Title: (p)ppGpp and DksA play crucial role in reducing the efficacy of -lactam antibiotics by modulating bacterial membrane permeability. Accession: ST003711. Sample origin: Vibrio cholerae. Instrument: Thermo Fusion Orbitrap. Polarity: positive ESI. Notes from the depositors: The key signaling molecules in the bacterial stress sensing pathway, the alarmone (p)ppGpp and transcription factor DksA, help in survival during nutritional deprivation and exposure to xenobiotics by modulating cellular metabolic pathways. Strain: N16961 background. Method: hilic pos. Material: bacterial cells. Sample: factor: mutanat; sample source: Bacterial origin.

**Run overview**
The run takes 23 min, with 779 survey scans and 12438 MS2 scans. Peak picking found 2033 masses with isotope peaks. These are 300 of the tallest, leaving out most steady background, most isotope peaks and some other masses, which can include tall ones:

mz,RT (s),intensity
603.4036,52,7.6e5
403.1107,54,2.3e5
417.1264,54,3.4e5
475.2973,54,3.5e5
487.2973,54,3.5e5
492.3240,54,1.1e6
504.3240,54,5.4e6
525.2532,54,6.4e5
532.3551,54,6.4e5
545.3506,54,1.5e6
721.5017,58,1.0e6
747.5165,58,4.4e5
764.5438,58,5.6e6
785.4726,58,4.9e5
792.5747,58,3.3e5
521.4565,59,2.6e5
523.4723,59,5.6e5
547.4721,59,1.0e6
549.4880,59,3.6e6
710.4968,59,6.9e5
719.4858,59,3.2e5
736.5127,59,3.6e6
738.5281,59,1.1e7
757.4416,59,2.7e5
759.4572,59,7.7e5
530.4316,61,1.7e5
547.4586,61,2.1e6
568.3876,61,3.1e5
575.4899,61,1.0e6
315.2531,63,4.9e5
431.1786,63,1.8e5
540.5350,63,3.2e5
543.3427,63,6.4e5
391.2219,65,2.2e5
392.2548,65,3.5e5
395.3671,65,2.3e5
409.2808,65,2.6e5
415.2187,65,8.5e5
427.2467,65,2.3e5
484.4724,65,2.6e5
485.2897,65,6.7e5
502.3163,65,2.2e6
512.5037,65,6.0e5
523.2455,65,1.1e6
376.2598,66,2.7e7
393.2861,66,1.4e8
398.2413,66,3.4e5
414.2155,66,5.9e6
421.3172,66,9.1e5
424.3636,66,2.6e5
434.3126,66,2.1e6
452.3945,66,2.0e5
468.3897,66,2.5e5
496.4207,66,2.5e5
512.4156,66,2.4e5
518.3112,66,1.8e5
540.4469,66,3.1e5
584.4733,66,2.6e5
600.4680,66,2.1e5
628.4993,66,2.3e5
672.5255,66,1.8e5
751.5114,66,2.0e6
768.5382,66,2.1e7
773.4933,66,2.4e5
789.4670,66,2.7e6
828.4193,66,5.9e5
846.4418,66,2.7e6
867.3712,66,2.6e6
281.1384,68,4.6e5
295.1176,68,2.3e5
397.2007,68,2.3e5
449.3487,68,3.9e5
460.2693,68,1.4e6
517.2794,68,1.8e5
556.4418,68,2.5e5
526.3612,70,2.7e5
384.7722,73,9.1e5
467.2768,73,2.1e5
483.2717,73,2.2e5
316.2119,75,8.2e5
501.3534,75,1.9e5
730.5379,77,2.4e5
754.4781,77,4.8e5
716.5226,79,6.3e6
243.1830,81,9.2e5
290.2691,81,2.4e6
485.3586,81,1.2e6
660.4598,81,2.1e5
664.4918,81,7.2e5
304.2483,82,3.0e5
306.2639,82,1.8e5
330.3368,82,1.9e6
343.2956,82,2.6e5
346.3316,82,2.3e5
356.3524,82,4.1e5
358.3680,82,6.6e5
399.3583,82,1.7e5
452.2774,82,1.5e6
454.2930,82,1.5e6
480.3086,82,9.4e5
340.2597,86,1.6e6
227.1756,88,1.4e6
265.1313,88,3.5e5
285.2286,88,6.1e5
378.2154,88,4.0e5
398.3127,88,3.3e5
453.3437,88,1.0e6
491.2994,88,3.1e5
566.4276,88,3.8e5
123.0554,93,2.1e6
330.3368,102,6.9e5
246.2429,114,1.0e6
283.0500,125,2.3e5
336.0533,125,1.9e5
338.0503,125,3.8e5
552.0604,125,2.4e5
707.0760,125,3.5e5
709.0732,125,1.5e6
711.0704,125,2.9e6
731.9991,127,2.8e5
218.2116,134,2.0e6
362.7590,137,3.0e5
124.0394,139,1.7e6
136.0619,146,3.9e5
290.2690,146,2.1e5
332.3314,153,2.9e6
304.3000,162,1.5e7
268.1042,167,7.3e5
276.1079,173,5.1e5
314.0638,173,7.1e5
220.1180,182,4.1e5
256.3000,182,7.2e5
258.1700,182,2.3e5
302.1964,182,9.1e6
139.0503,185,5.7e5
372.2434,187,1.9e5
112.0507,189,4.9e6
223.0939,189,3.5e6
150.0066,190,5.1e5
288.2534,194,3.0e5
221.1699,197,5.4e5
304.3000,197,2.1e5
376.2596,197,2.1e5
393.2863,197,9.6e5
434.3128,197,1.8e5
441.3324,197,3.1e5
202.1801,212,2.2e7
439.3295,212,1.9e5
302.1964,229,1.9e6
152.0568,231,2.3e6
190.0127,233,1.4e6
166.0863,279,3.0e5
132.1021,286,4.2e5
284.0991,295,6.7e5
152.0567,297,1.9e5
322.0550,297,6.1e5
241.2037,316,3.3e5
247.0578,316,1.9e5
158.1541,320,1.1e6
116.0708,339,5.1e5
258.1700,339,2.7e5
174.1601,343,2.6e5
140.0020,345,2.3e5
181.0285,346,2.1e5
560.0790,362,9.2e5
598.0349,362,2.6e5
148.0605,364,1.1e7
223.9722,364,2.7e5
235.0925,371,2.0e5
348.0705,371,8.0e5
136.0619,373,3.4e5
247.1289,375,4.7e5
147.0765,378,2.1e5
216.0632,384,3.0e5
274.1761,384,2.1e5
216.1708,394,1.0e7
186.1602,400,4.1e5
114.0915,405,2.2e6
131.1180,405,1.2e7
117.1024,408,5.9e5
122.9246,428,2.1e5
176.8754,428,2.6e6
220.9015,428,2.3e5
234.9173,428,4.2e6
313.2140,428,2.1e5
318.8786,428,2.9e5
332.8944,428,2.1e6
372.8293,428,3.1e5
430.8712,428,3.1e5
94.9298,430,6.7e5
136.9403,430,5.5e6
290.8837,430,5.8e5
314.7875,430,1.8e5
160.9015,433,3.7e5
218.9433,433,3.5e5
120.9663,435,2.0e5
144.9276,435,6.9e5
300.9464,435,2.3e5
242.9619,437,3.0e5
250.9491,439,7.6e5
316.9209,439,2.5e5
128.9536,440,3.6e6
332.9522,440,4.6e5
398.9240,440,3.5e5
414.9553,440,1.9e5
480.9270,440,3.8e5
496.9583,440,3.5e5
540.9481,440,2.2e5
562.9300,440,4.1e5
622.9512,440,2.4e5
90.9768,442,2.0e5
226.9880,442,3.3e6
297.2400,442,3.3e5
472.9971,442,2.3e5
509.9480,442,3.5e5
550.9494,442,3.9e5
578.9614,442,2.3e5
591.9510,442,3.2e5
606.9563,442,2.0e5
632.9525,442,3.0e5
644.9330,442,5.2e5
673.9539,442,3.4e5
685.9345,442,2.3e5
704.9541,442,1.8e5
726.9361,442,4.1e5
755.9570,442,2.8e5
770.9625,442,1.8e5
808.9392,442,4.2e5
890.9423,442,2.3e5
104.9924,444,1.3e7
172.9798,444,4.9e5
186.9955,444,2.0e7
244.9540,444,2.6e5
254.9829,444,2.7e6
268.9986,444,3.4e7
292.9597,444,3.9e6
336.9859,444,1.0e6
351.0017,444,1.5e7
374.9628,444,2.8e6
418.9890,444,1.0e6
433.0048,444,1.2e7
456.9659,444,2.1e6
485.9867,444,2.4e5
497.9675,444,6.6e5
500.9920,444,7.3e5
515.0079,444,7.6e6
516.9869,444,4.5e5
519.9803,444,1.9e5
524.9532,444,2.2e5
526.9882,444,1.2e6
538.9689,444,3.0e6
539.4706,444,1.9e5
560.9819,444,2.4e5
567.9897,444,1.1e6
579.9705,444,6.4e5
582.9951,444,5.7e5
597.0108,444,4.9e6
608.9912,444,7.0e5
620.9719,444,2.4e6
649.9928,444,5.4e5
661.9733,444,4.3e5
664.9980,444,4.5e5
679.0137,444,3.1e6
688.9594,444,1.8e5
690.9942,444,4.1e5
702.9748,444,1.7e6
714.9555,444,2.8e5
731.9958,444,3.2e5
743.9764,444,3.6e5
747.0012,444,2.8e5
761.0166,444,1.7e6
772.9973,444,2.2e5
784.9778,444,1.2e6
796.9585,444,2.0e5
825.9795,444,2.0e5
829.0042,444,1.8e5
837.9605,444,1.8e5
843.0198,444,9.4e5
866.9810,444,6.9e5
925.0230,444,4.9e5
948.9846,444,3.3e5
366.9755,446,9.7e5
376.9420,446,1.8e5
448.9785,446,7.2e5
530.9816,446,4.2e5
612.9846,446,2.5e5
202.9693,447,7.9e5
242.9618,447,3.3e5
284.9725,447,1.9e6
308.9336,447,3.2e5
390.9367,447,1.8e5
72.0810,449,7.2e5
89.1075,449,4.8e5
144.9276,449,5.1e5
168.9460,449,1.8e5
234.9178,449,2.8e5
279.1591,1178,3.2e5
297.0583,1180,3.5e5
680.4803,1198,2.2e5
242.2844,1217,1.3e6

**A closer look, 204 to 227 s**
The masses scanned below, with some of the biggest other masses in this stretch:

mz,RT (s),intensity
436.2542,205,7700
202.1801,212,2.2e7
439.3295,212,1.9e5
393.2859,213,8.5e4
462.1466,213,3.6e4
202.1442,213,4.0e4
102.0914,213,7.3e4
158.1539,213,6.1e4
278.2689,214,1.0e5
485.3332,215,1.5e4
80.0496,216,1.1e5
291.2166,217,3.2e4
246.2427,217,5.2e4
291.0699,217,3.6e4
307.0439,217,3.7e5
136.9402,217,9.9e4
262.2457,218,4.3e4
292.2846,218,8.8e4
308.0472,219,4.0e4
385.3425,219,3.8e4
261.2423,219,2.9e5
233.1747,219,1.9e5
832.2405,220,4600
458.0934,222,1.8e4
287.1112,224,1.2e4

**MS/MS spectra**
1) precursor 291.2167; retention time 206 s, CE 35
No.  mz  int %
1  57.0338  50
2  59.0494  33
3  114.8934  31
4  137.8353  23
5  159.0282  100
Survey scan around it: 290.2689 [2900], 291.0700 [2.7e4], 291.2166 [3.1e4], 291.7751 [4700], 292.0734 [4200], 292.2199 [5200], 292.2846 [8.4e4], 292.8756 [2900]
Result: Tentative composition C15H31O5+. The spectrum may be mixed.

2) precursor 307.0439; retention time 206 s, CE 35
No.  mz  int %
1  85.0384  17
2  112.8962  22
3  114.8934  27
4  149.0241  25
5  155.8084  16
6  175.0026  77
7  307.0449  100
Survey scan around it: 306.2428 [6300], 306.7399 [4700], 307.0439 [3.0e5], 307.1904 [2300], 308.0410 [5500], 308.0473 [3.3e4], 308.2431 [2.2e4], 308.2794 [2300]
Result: Likely Inosine, O=c1nc[nH]c2c1ncn2C1OC(CO)C(O)C1O or a close isomer (C10H12N4O5, [M+K]+). A better scan would help confirm this. Confidence 0.74.
Candidates for C10H12N4O5 [M+K]+, with the chance of each:
Inosine, O=c1nc[nH]c2c1ncn2C1OC(CO)C(O)C1O (0.31)
something else (0.69)
Assigned peaks:
175.0026 C5H4KN4O+
307.0449 precursor

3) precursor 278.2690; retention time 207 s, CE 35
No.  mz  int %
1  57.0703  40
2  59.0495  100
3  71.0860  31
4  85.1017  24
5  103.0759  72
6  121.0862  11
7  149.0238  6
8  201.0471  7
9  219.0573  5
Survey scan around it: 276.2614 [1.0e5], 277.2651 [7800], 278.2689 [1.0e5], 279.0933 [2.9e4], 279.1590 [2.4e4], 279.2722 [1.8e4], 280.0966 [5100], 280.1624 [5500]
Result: [M+NH4]+ of C15H32O3; a weak lead is 1-[2-(2-methoxyethoxy)ethoxy]decane, CCCCCCCCCCOCCOCCOC or something close to it. Confidence 0.52. Likely class: Organooxygen compounds.
Assigned peaks:
57.0703 C4H9+
59.0495 C3H7O+
71.0860 C5H11+
85.1017 C6H13+
103.0759 C5H11O2+
121.0862 C5H13O3+

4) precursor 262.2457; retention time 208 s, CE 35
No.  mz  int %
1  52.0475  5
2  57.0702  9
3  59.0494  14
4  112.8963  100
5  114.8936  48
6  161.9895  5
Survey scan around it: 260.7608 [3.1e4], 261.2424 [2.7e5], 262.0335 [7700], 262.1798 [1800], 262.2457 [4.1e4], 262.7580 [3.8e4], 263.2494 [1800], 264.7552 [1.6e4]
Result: The ion is C15H33O3+. The selected precursor is its M+1 isotope peak. The spectrum may be mixed.

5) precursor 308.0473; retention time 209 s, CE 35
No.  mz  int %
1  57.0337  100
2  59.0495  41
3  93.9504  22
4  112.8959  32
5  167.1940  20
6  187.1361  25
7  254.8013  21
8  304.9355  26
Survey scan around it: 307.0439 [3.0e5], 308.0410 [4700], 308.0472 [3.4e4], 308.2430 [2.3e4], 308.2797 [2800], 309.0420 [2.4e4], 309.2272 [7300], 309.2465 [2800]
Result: Tentative composition C10H12KN4O5+. The selected precursor is its M+1 isotope peak.

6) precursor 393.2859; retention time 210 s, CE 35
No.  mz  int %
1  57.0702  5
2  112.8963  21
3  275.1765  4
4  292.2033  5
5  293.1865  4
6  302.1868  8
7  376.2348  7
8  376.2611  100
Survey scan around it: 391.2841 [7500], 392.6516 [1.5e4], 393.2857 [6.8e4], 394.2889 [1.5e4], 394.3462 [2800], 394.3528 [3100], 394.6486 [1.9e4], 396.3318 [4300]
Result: [M+NH4]+ of C21H33N3O3; a weak lead is CC(C)(C)C(=O)Nc1cc(NC(=O)C(C)(C)C)cc(NC(=O)C(C)(C)C)c1 or something close to it. Confidence 0.51. Likely class: Benzene and substituted derivatives.
Candidates for C21H33N3O3 [M+NH4]+, with the chance of each:
CC(C)(C)C(=O)Nc1cc(NC(=O)C(C)(C)C)cc(NC(=O)C(C)(C)C)c1 (0.36)
something else (0.64)
Assigned peaks:
57.0702 C4H9+
275.1765 C16H23N2O2+
292.2033 C16H26N3O2+
293.1865 C16H25N2O3+
376.2611 C21H34N3O3+ (NH3 lost)

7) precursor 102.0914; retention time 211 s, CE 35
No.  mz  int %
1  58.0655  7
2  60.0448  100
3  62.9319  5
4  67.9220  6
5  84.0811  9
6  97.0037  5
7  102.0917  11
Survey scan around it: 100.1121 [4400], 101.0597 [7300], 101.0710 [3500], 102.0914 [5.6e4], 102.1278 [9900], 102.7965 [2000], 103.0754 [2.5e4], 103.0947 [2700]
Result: The ion is C5H12NO+. May be an in-source fragment. Confidence 1.00.
Assigned peaks:
58.0655 C3H8N+ (C2H4O lost)
60.0448 C2H6NO+ (C3H6 lost)
84.0811 C5H10N+ (H2O lost)
102.0917 precursor

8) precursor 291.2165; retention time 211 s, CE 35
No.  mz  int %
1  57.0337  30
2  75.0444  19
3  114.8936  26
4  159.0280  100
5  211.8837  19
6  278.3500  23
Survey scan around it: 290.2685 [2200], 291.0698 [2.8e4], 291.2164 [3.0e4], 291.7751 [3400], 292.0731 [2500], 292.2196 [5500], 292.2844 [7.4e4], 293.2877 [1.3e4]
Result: No confident match or formula. The spectrum may be mixed.

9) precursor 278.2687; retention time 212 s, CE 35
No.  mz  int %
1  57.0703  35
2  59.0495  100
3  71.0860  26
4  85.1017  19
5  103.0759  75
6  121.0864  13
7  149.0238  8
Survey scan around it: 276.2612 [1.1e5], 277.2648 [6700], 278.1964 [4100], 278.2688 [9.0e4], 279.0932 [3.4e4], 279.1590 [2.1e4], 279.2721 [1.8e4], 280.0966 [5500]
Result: [M+NH4]+ of C15H32O3; a weak lead is 1-[2-(2-methoxyethoxy)ethoxy]decane, CCCCCCCCCCOCCOCCOC or something close to it. Confidence 0.52. Likely class: Organooxygen compounds.
Assigned peaks:
57.0703 C4H9+
59.0495 C3H7O+
71.0860 C5H11+
85.1017 C6H13+
103.0759 C5H11O2+
121.0864 C5H13O3+

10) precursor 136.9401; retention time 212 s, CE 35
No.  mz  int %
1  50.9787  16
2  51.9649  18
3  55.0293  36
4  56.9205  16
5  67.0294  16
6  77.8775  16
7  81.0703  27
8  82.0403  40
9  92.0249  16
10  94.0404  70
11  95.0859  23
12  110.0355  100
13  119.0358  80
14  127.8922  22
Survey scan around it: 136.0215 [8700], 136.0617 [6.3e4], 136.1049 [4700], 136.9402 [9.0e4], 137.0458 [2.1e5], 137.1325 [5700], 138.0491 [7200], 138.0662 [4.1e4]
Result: Not annotated. The spectrum may be mixed.

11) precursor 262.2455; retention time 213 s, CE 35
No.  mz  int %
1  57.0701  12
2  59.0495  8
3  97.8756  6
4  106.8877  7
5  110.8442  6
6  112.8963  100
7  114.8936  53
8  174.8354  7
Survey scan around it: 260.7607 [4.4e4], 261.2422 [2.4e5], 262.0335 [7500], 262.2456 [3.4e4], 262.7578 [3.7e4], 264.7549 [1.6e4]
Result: Tentative composition C15H33O3+. The selected precursor is its M+1 isotope peak. The spectrum may be mixed.

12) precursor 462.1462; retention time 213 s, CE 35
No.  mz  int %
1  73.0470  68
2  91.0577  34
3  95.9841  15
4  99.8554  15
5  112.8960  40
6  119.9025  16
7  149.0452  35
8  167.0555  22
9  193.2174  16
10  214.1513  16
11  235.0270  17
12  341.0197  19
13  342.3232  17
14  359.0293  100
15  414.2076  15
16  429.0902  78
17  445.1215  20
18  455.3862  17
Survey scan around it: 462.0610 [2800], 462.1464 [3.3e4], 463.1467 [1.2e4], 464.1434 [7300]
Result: Reads as siloxane background ion. Confidence 0.95.

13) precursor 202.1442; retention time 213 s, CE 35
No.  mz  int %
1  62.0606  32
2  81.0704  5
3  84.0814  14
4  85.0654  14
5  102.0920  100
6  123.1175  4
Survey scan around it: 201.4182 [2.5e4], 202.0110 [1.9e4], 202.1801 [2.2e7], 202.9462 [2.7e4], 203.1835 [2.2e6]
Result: Tentative formulas, best first: C10H20NO3+ 0.92. If C10H20NO3+: peaks explained: 123.1175 C9H15+, 102.0920 C5H12NO+, 85.0654 C5H9O+, 84.0814 C5H10N+, 81.0704 C6H9+, 62.0606 C2H8NO+. The spectrum may be mixed.

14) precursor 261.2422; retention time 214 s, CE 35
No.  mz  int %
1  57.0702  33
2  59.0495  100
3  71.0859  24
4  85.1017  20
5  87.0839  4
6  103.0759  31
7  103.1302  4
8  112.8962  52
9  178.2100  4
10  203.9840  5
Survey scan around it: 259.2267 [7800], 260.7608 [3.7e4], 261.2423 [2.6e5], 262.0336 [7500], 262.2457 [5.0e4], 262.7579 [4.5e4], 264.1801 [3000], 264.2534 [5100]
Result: Likely formula C15H32O3 ([M+H]+, ion C15H33O3+). Confidence 0.97. Likely class: Organooxygen compounds.
Candidates for C15H32O3 [M+H]+, with the chance of each:
1-[2-(2-methoxyethoxy)ethoxy]decane, CCCCCCCCCCOCCOCCOC (0.45)
something else (0.55)
Assigned peaks:
57.0702 C4H9+
59.0495 C3H7O+
71.0859 C5H11+
85.1017 C6H13+
103.0759 C5H11O2+

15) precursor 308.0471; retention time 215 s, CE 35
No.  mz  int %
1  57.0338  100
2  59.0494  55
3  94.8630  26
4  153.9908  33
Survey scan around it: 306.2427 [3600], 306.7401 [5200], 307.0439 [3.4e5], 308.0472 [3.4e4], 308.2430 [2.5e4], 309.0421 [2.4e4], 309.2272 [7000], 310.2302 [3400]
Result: [M+K]+ of C10H12N4O5; a weak lead is Inosine, O=c1nc[nH]c2c1ncn2C1OC(CO)C(O)C1O or something close to it. The selected precursor is its M+1 isotope peak. Confidence 0.52.

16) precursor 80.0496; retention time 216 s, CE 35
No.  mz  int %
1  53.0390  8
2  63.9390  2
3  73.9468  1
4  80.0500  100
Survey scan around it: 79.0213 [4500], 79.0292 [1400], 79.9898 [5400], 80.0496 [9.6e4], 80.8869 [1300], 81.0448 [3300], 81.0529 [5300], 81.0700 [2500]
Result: The ion is C5H6N+. Confidence 1.00.
Assigned peaks:
53.0390 C4H5+ (HCN lost)
80.0500 precursor

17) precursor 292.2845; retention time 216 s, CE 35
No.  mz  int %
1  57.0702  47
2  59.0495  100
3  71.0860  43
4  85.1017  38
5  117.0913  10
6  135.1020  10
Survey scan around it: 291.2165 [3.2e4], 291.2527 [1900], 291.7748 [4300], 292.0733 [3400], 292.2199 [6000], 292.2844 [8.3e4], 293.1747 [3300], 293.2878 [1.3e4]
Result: Likely formula C16H34O3 ([M+NH4]+, ion C16H38NO3+). Confidence 0.95.
Assigned peaks:
57.0702 C4H9+
59.0495 C3H7O+
71.0860 C5H11+
85.1017 C6H13+
117.0913 C6H13O2+
135.1020 C6H15O3+

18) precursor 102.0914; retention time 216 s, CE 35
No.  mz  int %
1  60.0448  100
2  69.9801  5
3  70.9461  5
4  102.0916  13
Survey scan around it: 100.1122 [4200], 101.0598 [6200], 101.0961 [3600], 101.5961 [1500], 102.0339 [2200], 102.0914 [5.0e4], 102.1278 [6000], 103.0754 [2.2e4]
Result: The ion is C5H12NO+. May be an in-source fragment. Confidence 1.00.
Assigned peaks:
60.0448 C2H6NO+ (C3H6 lost)
102.0916 precursor

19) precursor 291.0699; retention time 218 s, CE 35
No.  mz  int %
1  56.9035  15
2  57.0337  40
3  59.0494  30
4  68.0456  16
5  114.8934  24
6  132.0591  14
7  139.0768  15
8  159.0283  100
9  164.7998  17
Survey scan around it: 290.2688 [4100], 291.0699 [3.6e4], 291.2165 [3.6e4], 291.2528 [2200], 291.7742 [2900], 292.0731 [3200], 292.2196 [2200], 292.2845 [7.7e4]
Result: Elutes with scan 2, and the two masses fit one molecule, C10H12N4O5, as [M+K]+ there and [M+Na]+ here. The ion is then C10H12N4NaO5+.
Candidates for C10H12N4O5 [M+Na]+, with the chance of each:
Inosine, O=c1nc[nH]c2c1ncn2C1OC(CO)C(O)C1O (0.43)
something else (0.57)
Assigned peaks:
57.0337 C3H5O+
59.0494 C3H7O+
139.0768 C8H11O2+
159.0283 C5H4N4NaO+

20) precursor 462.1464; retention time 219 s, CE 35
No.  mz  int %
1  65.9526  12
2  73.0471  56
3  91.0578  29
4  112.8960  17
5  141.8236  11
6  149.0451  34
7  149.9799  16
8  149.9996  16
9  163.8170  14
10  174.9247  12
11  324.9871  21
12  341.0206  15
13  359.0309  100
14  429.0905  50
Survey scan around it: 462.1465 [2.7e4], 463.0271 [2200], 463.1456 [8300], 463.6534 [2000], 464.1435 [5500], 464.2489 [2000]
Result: Reads as siloxane background ion. Confidence 0.95.

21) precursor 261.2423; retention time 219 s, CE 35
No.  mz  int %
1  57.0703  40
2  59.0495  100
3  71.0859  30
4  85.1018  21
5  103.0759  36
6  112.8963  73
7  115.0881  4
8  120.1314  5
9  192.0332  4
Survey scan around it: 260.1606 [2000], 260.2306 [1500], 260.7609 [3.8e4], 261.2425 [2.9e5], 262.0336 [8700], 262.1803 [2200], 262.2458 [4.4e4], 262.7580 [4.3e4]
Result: Likely formula C15H32O3 ([M+H]+, ion C15H33O3+). Confidence 0.97. Likely class: Organooxygen compounds.
Candidates for C15H32O3 [M+H]+, with the chance of each:
1-[2-(2-methoxyethoxy)ethoxy]decane, CCCCCCCCCCOCCOCCOC (0.45)
something else (0.55)
Assigned peaks:
57.0703 C4H9+
59.0495 C3H7O+
71.0859 C5H11+
85.1018 C6H13+
103.0759 C5H11O2+

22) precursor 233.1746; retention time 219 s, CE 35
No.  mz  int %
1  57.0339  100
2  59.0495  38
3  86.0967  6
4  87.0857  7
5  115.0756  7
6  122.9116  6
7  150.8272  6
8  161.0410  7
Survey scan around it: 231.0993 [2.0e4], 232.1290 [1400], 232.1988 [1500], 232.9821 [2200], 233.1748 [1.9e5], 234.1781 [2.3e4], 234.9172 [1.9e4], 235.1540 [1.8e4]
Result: The ion is C12H25O4+. Confidence 0.98.
Candidates, with the chance of each:
C=CCOCC(C)OCC(C)OCC(C)O as [M+H]+ (0.05)
Tetrapropylene glycol, CC(O)COC(C)COC(C)COC(C)CO as [M+H-H2O]+ (0.05)
something else (0.90)
Assigned peaks:
57.0339 C3H5O+
59.0495 C3H7O+
115.0756 C6H11O2+

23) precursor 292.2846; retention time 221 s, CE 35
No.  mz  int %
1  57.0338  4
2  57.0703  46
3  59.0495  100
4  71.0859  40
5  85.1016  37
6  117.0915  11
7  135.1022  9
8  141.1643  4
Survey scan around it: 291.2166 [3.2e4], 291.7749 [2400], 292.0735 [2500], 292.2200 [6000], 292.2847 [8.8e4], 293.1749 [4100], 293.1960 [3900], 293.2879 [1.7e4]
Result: Likely formula C16H34O3 ([M+NH4]+, ion C16H38NO3+). Confidence 0.95.
Assigned peaks:
57.0338 C3H5O+
57.0703 C4H9+
59.0495 C3H7O+
71.0859 C5H11+
85.1016 C6H13+
117.0915 C6H13O2+
135.1022 C6H15O3+
141.1643 C10H21+

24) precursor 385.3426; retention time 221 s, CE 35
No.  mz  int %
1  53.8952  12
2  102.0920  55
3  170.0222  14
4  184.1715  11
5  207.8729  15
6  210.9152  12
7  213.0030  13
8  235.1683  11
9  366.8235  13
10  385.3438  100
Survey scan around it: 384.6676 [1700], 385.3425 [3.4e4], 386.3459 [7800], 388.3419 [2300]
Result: The ion is C22H45N2O3+. A better scan would help confirm this.

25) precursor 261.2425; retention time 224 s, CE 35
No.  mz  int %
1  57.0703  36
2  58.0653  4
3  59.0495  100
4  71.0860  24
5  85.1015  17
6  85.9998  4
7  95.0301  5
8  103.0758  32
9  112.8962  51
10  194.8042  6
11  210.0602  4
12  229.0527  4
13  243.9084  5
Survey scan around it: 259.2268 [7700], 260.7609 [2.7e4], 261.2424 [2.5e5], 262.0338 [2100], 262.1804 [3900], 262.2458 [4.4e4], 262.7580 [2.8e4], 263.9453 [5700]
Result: Likely formula C15H32O3 ([M+H]+, ion C15H33O3+). Confidence 0.96. Likely class: Organooxygen compounds.
Candidates for C15H32O3 [M+H]+, with the chance of each:
1-[2-(2-methoxyethoxy)ethoxy]decane, CCCCCCCCCCOCCOCCOC (0.45)
something else (0.55)
Assigned peaks:
57.0703 C4H9+
59.0495 C3H7O+
71.0860 C5H11+
85.1015 C6H13+
103.0758 C5H11O2+

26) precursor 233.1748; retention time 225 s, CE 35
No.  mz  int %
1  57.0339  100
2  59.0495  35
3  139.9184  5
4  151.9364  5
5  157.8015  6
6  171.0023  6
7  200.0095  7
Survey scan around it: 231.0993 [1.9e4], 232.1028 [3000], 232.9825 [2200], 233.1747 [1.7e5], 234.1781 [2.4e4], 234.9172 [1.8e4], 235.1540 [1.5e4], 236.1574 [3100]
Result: The ion is C12H25O4+. Confidence 0.91.
Candidates, with the chance of each:
Tetrapropylene glycol, CC(O)COC(C)COC(C)COC(C)CO as [M+H-H2O]+ (0.07)
CC=COCC(C)OCC(C)OCC(C)O as [M+H]+ (0.06)
CC=COC(C)COCC(C)OCC(C)O as [M+H]+ (in silico) (0.05)
3-[3-(3-prop-2-enoxypropoxy)propoxy]propan-1-ol, C=CCOCCCOCCCOCCCO as [M+H]+ (0.05)
something else (0.77)
Assigned peaks:
57.0339 C3H5O+
59.0495 C3H7O+

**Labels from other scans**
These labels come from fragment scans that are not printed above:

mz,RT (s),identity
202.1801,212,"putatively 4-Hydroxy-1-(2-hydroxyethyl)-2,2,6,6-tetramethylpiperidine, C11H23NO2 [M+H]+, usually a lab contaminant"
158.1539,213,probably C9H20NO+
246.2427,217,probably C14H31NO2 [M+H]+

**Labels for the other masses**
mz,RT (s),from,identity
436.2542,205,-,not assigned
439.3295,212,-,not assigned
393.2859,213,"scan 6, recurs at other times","tentatively CC(C)(C)C(=O)Nc1cc(NC(=O)C(C)(C)C)cc(NC(=O)C(C)(C)C)c1 or an isomer, C21H33N3O3 [M+NH4]+, usually a lab contaminant (perhaps background, or a peak's tail)"
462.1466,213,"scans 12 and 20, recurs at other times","probably a siloxane background ion (perhaps background, or a peak's tail)"
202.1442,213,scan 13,not assigned
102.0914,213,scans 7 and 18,C5H12NO+
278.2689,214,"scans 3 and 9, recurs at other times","tentatively 1-[2-(2-methoxyethoxy)ethoxy]decane or an isomer, C15H32O3 [M+NH4]+, usually a lab contaminant (perhaps background, or a peak's tail)"
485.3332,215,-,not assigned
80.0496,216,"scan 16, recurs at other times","C5H6N+ (perhaps background, or a peak's tail)"
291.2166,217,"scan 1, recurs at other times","tentatively C15H31O5+ (the spectrum may be mixed) (perhaps background, or a peak's tail)"
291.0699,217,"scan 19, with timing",probably [M+Na]+ of the molecule that gives 307.0439 (likely Inosine or an isomer)
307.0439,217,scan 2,"likely Inosine or an isomer, C10H12N4O5 [M+K]+"
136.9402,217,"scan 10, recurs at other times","not assigned (perhaps background, or a peak's tail)"
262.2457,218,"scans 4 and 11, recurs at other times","perhaps an isotope peak of C15H33O3+ (perhaps background, or a peak's tail)"
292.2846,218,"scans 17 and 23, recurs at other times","probably C16H34O3 [M+NH4]+ (perhaps background, or a peak's tail)"
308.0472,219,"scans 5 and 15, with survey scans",probably an isotope peak of 307.0439
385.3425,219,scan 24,probably C22H45N2O3+
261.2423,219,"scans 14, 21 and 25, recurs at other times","probably C15H32O3 [M+H]+ (perhaps background, or a peak's tail)"
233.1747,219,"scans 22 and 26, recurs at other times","C12H25O4+ (perhaps background, or a peak's tail)"
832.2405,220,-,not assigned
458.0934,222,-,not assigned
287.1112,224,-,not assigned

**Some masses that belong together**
- At 217 s, 2 masses probably come from one molecule, likely Inosine or an isomer (C10H12N4O5): 307.0439 [M+K]+ and 291.0699 [M+Na]+.